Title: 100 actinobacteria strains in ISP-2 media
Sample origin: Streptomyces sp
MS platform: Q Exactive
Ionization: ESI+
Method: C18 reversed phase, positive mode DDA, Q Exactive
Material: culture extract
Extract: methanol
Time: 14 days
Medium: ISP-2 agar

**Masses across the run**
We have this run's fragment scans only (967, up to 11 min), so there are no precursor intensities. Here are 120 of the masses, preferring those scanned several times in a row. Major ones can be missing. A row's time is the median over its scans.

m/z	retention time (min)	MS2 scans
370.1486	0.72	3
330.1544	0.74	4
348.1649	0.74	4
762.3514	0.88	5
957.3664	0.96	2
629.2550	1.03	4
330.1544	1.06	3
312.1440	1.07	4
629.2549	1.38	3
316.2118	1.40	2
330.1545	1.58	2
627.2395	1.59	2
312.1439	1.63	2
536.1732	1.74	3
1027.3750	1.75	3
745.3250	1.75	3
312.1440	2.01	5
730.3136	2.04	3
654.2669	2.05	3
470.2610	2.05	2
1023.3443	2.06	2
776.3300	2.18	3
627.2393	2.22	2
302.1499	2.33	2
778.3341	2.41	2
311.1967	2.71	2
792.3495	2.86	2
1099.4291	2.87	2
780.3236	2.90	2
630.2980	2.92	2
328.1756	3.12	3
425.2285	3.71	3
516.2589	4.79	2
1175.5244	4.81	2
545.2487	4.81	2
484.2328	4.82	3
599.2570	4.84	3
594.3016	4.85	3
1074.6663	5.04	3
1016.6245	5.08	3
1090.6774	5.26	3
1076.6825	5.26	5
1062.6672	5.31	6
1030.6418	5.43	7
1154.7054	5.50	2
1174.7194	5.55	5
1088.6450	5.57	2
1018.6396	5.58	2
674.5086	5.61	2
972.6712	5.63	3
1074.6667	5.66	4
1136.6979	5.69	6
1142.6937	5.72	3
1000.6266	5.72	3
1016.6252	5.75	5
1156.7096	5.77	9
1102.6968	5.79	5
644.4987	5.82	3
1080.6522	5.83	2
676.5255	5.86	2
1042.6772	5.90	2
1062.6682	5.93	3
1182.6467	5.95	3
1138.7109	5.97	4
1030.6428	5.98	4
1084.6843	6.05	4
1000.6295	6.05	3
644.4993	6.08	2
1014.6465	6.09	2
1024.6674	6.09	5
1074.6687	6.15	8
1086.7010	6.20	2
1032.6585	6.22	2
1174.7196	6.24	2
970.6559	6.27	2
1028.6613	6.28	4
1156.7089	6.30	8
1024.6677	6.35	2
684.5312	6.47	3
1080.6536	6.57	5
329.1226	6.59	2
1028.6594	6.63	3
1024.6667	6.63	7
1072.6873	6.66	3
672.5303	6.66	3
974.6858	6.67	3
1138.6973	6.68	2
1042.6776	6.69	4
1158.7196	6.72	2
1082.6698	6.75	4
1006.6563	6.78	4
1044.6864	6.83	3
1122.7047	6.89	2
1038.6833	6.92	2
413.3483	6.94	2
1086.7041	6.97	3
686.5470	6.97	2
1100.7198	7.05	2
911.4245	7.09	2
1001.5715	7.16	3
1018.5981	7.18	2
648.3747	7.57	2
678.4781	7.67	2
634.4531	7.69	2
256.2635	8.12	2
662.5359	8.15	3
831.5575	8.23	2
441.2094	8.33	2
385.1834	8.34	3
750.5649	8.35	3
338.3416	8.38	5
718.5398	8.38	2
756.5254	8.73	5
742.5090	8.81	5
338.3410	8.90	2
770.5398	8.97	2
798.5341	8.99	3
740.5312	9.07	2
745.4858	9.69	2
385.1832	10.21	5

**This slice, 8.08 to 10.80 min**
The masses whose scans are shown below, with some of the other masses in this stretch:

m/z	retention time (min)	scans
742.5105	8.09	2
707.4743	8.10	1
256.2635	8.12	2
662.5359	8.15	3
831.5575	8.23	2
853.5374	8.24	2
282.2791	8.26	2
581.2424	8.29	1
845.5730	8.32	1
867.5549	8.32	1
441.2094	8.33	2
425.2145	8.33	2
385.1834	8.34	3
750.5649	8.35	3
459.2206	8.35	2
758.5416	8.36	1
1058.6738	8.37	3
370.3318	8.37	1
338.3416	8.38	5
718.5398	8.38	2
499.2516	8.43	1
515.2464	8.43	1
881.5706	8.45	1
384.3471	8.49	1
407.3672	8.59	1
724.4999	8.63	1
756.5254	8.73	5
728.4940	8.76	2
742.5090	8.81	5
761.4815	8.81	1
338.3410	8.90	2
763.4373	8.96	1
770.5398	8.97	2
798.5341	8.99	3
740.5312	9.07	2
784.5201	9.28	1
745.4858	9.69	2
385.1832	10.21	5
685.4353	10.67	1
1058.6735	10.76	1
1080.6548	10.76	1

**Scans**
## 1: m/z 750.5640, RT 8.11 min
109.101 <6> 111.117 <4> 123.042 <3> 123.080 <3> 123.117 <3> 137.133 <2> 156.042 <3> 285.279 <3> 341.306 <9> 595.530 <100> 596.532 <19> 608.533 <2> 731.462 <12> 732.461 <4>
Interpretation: Tentative composition C40H81NO9P+. Confidence 0.57.
Fragment ions: 595.530: C37H71O5+; 341.306: C21H41O3+; 109.101: C8H13+

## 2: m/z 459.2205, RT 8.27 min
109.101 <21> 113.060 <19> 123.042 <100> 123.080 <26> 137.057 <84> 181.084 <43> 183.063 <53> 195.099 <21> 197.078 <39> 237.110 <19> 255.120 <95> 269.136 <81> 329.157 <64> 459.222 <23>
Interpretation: The ion is C20H36NaO10+. Another ion of the same compound would help confirm this. Confidence 0.92.
Fragment ions: 459.222: C20H36NaO10+ precursor; 329.157: C14H26NaO7+; 269.136: C12H22NaO5+; 255.120: C11H20NaO5+; 237.110: C11H18NaO4+; 197.078: C8H14NaO4+; 195.099: C9H16NaO3+; 183.063: C7H12NaO4+; 181.084: C8H14NaO3+; 137.057: C6H10NaO2+; 123.080: C8H11O+; 123.042: C5H8NaO2+; 113.060: C6H9O2+; 109.101: C8H13+

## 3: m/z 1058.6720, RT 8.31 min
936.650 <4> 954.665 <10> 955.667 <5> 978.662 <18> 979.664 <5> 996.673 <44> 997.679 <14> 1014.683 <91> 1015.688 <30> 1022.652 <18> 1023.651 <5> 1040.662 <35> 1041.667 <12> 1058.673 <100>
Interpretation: [M+H]+ of C54H95N3O17; probably Niphithricin A, Copiamycin, CNC(=N)NCCCC=CCCCC(C)CC(C)C1OC(=O)C=CC(C)C(O)CC(O)C(C)C(O)CCC(C)C(O)CC2(O)OC(CC(OC(=O)CC(=O)O)CC(O)CC(O)C(C)C(O)C=CC1C)CC(O)C2O or a near isomer. Confidence 0.76. Likely class: Macrolides and analogues.
Chance of each structure for C54H95N3O17 [M+H]+: Niphithricin A, Copiamycin, CNC(=N)NCCCC=CCCCC(C)CC(C)C1OC(=O)C=CC(C)C(O)CC(O)C(C)C(O)CCC(C)C(O)CC2(O)OC(CC(OC(=O)CC(=O)O)CC(O)CC(O)C(C)C(O)C=CC1C)CC(O)C2O, p=0.36; not listed, p=0.64
Fragment ions: 1058.673: C54H96N3O17+ precursor; 1040.662: C54H94N3O16+ loss of H2O; 1022.652: C54H92N3O15+ loss of 2 H2O; 1014.683: C53H96N3O15+ loss of CO2; 996.673: C53H94N3O14+ loss of CH2O3; 978.662: C53H92N3O13+ loss of CH4O4; 954.665: C51H92N3O13+; 936.650: C51H90N3O12+

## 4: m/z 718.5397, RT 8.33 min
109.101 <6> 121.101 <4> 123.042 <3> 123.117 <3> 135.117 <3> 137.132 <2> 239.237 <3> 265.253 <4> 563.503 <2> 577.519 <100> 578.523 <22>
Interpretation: [M+H]+ of PE 34:1, C39H76NO8P (rule-based lipid annotation). Sum composition; the individual chains are not resolved.
Fragment ions: 577.519: C37H69O4+; 265.253: C18H33O+; 109.101: C8H13+

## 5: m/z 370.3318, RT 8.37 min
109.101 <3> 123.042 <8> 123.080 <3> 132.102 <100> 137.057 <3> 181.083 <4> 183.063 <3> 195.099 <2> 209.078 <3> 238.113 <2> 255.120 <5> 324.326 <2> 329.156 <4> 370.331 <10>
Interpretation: Ion C22H44NO3+, likely [M+H]+ of C22H43NO3; structure open. Confidence 0.97. Likely class: Carboxylic acids and derivatives.
Fragment ions: 370.331: C22H44NO3+ precursor; 132.102: C6H14NO2+

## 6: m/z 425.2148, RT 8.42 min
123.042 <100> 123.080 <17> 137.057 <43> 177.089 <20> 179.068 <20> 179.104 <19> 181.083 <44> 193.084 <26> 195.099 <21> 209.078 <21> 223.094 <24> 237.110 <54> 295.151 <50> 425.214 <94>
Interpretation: Ion C20H34NaO8+, likely [M+Na]+ of C20H34O8; structure open. Confidence 0.92.
Fragment ions: 425.214: C20H34NaO8+ precursor; 295.151: C14H24NaO5+; 237.110: C11H18NaO4+; 223.094: C10H16NaO4+; 209.078: C9H14NaO4+; 195.099: C9H16NaO3+; 193.084: C9H14NaO3+; 181.083: C8H14NaO3+; 179.104: C9H16NaO2+; 179.068: C8H12NaO3+; 177.089: C9H14NaO2+; 137.057: C6H10NaO2+; 123.080: C8H11O+; 123.042: C5H8NaO2+

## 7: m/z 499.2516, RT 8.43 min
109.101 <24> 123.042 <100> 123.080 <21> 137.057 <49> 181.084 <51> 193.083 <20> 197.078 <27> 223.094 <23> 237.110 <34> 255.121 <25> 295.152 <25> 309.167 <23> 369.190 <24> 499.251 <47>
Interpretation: Tentative composition C23H40NaO10+. A better scan would help confirm this. Confidence 0.72.
Fragment ions: 499.251: C23H40NaO10+ precursor; 309.167: C15H26NaO5+; 295.152: C14H24NaO5+; 255.121: C11H20NaO5+; 237.110: C11H18NaO4+; 223.094: C10H16NaO4+; 197.078: C8H14NaO4+; 193.083: C9H14NaO3+; 181.084: C8H14NaO3+; 137.057: C6H10NaO2+; 123.080: C8H11O+; 123.042: C5H8NaO2+; 109.101: C8H13+

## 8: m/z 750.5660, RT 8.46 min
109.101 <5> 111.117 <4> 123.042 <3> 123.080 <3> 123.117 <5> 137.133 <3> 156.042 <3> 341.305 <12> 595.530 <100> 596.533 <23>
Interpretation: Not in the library, but it fragments like PC 30:0 offset by +44.0262 = +C2H4O. 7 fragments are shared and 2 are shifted. Likely C40H80NO9P, observed as [M+H]+. Treat the relationship as a lead only.
Fragment ions: 595.530: C37H71O5+; 156.042: C3H11NO4P+; 137.133: C10H17+; 123.117: C9H15+; 111.117: C8H15+; 109.101: C8H13+

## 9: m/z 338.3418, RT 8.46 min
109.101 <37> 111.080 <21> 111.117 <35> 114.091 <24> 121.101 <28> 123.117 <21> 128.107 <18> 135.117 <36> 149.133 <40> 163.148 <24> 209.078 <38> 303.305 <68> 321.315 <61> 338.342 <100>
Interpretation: [M+H]+ of C22H43NO. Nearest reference: FA 22:1 amide; the fit is partial. (fatty acid amide).
Fragment ions: 338.342: C22H44NO+ precursor; 321.315: C22H41O+ loss of NH3; 303.305: C22H39+ loss of H2O + NH3; 163.148: C12H19+; 149.133: C11H17+; 135.117: C10H15+; 128.107: C7H14NO+; 123.117: C9H15+; 121.101: C9H13+; 114.091: C6H12NO+; 111.117: C8H15+; 109.101: C8H13+

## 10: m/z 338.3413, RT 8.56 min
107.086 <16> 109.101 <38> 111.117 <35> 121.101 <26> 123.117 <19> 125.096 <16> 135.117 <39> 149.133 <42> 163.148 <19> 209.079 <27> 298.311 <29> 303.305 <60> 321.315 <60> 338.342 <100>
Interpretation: [M+H]+ of C22H43NO. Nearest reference: FA 22:1 amide; the fit is partial. Compound class: fatty acid amide.
Fragment ions: 338.342: C22H44NO+ precursor; 321.315: C22H41O+ loss of NH3; 303.305: C22H39+ loss of H2O + NH3; 163.148: C12H19+; 149.133: C11H17+; 135.117: C10H15+; 123.117: C9H15+; 121.101: C9H13+; 111.117: C8H15+; 109.101: C8H13+

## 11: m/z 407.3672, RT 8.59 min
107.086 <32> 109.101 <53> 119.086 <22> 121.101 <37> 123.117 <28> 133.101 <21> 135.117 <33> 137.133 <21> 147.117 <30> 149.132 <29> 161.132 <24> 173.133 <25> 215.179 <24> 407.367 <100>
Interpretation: Candidate ion formulas, none certain: C30H47+, score 0.85. If C30H47+: peaks explained: 215.179 C16H23+, 173.133 C13H17+, 161.132 C12H17+, 149.132 C11H17+, 147.117 C11H15+, 137.133 C10H17+, 135.117 C10H15+, 133.101 C10H13+, 123.117 C9H15+, 121.101 C9H13+, 119.086 C9H11+, 109.101 C8H13+, 107.086 C8H11+.

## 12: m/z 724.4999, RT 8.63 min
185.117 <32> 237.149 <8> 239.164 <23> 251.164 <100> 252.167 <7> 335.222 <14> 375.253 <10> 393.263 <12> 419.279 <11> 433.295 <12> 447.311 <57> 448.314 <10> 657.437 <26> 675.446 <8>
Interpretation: Ion C40H70NO10+, likely [M+NH4]+ of C40H66O10; structure open. Confidence 0.99.
Chance of each structure for C40H66O10 [M+NH4]+: COC1CC(CC2CCC(C)C(C(C)C(=O)O)O2)OC2(OC(C)(C3CCC(C)(C4OC(C5OC(C=O)C(C)CC5C)CC4C)O3)CC2C)C1C, p=0.07; COC(=O)C(C)C1OC(CC2CC(OC)C(C)C3(O2)OC(C)(C2CCC(C)(C4OC(C5OC(=O)C(C)CC5C)CC4C)O2)CC3C)CCC1C (in silico), p=0.04; not listed, p=0.89
Fragment ions: 675.446: C39H63O9+; 657.437: C39H61O8+; 447.311: C27H43O5+; 433.295: C26H41O5+; 419.279: C25H39O5+; 393.263: C23H37O5+; 375.253: C23H35O4+; 335.222: C20H31O4+; 251.164: C15H23O3+; 239.164: C14H23O3+; 237.149: C14H21O3+; 185.117: C10H17O3+

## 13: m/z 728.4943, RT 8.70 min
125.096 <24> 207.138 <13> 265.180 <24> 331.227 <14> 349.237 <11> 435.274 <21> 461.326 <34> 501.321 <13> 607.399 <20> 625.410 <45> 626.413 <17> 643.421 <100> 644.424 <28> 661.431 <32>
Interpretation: Ion C39H70NO11+, likely [M+NH4]+ of C39H66O11; structure open. Confidence 0.99.
Fragment ions: 661.431: C38H61O9+; 643.421: C38H59O8+; 625.410: C38H57O7+; 461.326: C28H45O5+; 435.274: C25H39O6+; 349.237: C21H33O4+; 331.227: C21H31O3+; 265.180: C16H25O3+; 207.138: C13H19O2+; 125.096: C8H13O+

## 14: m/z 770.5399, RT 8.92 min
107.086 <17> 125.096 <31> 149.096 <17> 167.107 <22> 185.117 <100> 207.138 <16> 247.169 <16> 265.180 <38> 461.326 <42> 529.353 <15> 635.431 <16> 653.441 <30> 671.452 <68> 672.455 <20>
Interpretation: Ion C42H76NO11+, likely [M+NH4]+ of C42H72O11; structure open. Confidence 0.93.
Fragment ions: 671.452: C40H63O8+; 653.441: C40H61O7+; 461.326: C28H45O5+; 265.180: C16H25O3+; 247.169: C16H23O2+; 207.138: C13H19O2+; 185.117: C10H17O3+; 167.107: C10H15O2+; 149.096: C10H13O+; 125.096: C8H13O+; 107.086: C8H11+

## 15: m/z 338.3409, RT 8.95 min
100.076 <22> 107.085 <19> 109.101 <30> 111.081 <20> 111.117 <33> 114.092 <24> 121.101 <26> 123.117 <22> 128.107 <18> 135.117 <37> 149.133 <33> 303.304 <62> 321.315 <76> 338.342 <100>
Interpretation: C22H43NO, [M+H]+: FA 22:1 amide or an isomer (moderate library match). Double-bond position and branching are not determined. Belongs to fatty acid amide.
Fragment ions: 338.342: C22H44NO+ precursor; 321.315: C22H41O+ loss of NH3; 303.304: C22H39+ loss of H2O + NH3; 149.133: C11H17+; 135.117: C10H15+; 128.107: C7H14NO+; 123.117: C9H15+; 121.101: C9H13+; 114.092: C6H12NO+; 111.117: C8H15+; 109.101: C8H13+

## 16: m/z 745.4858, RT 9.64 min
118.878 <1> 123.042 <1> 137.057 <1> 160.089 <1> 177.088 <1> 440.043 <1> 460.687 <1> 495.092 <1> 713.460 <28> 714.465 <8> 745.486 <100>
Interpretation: Tentative composition C41H70NaO10+. Confidence 0.54.
Chance of each structure for C41H70O10 [M+Na]+: Nigericin, (28S)-, COC1CC(CC2CCC(C)C(C(C)C(C)=O)O2)OC2(OC(C)(C3CCC(C)(C4OC(C5OC(O)(CO)C(C)CC5C)CC4C)O3)CC2C)C1C, p=0.12; not listed, p=0.88
Fragment ions: 745.486: C41H70NaO10+ precursor; 713.460: C40H66NaO9+ loss of CH4O; 177.088: C9H14NaO2+; 137.057: C6H10NaO2+; 123.042: C5H8NaO2+

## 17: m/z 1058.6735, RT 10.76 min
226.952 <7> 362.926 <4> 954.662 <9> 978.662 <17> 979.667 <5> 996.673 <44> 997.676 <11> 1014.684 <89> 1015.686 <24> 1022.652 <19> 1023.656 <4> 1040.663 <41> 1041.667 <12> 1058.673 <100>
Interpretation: [M+H]+ of C54H95N3O17; probably Niphithricin A, Copiamycin, CNC(=N)NCCCC=CCCCC(C)CC(C)C1OC(=O)C=CC(C)C(O)CC(O)C(C)C(O)CCC(C)C(O)CC2(O)OC(CC(OC(=O)CC(=O)O)CC(O)CC(O)C(C)C(O)C=CC1C)CC(O)C2O or a near isomer. Confidence 0.76. Likely class: Macrolides and analogues.
Chance of each structure for C54H95N3O17 [M+H]+: Niphithricin A, Copiamycin, CNC(=N)NCCCC=CCCCC(C)CC(C)C1OC(=O)C=CC(C)C(O)CC(O)C(C)C(O)CCC(C)C(O)CC2(O)OC(CC(OC(=O)CC(=O)O)CC(O)CC(O)C(C)C(O)C=CC1C)CC(O)C2O, p=0.36; not listed, p=0.64
Fragment ions: 1058.673: C54H96N3O17+ precursor; 1040.663: C54H94N3O16+ loss of H2O; 1022.652: C54H92N3O15+ loss of 2 H2O; 1014.684: C53H96N3O15+ loss of CO2; 996.673: C53H94N3O14+ loss of CH2O3; 978.662: C53H92N3O13+ loss of CH4O4; 954.662: C51H92N3O13+

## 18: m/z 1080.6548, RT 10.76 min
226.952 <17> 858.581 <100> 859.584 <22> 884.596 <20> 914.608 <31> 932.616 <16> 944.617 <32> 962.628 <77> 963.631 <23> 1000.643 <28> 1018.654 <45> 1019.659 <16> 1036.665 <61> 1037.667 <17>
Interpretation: [M+Na]+ of C54H95N3O17; probably Niphithricin A, Copiamycin, CNC(=N)NCCCC=CCCCC(C)CC(C)C1OC(=O)C=CC(C)C(O)CC(O)C(C)C(O)CCC(C)C(O)CC2(O)OC(CC(OC(=O)CC(=O)O)CC(O)CC(O)C(C)C(O)C=CC1C)CC(O)C2O or a near isomer. Confidence 0.78.
Chance of each structure for C54H95N3O17 [M+Na]+: Niphithricin A, Copiamycin, CNC(=N)NCCCC=CCCCC(C)CC(C)C1OC(=O)C=CC(C)C(O)CC(O)C(C)C(O)CCC(C)C(O)CC2(O)OC(CC(OC(=O)CC(=O)O)CC(O)CC(O)C(C)C(O)C=CC1C)CC(O)C2O, p=0.12; not listed, p=0.88
Fragment ions: 1036.665: C53H95N3NaO15+ loss of CO2; 1018.654: C53H93N3NaO14+ loss of CH2O3; 1000.643: C53H91N3NaO13+ loss of CH4O4

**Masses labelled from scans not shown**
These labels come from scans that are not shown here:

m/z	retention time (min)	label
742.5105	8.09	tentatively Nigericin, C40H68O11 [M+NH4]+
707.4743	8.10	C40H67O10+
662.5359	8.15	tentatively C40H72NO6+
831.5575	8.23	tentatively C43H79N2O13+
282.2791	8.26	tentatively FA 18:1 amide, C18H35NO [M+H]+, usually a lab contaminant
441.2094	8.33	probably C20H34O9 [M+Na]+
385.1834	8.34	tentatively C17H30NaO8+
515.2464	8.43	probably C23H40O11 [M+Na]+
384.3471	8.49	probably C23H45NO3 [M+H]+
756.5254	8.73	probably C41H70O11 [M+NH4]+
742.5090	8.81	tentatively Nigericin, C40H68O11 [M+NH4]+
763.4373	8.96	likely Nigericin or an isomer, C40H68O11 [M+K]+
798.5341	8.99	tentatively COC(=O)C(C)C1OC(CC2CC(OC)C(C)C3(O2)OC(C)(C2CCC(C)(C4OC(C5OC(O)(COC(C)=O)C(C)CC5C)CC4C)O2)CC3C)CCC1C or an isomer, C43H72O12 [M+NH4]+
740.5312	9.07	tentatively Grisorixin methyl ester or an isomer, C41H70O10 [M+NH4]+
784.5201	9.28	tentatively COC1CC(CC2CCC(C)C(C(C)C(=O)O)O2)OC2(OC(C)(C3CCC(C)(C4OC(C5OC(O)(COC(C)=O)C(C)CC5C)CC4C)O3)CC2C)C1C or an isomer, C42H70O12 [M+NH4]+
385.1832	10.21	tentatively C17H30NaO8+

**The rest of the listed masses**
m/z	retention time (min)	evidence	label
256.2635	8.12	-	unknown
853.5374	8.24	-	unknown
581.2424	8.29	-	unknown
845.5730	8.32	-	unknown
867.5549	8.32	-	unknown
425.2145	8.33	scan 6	probably C20H34O8 [M+Na]+
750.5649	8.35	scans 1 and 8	probably C40H80NO9P [M+H]+
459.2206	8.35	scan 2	probably C20H36NaO10+
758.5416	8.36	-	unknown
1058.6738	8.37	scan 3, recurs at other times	likely Niphithricin A, Copiamycin or an isomer, C54H95N3O17 [M+H]+ (perhaps background, or a peak's tail)
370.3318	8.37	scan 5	probably C22H43NO3 [M+H]+
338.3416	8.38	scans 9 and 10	tentatively FA 22:1 amide or an isomer, C22H43NO [M+H]+, usually a lab contaminant
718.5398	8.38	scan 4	PE 34:1, C39H76NO8P [M+H]+
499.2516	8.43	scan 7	tentatively C23H40NaO10+
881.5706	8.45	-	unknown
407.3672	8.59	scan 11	unknown
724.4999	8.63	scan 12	probably C40H66O10 [M+NH4]+
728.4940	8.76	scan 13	probably C39H66O11 [M+NH4]+
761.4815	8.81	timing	probably [M+Na]+ of the molecule that gives 756.5254 (C41H70O11)
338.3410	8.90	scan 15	tentatively FA 22:1 amide or an isomer, C22H43NO [M+H]+, usually a lab contaminant
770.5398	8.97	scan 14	probably C42H72O11 [M+NH4]+
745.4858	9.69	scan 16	tentatively C41H70NaO10+
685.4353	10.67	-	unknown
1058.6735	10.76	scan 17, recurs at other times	likely Niphithricin A, Copiamycin or an isomer, C54H95N3O17 [M+H]+ (perhaps background, or a peak's tail)
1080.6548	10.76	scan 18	likely Niphithricin A, Copiamycin or an isomer, C54H95N3O17 [M+Na]+

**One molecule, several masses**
- At 8.73 min, 2 masses probably come from one molecule, C41H70O11: 756.5254 [M+NH4]+ and 761.4815 [M+Na]+.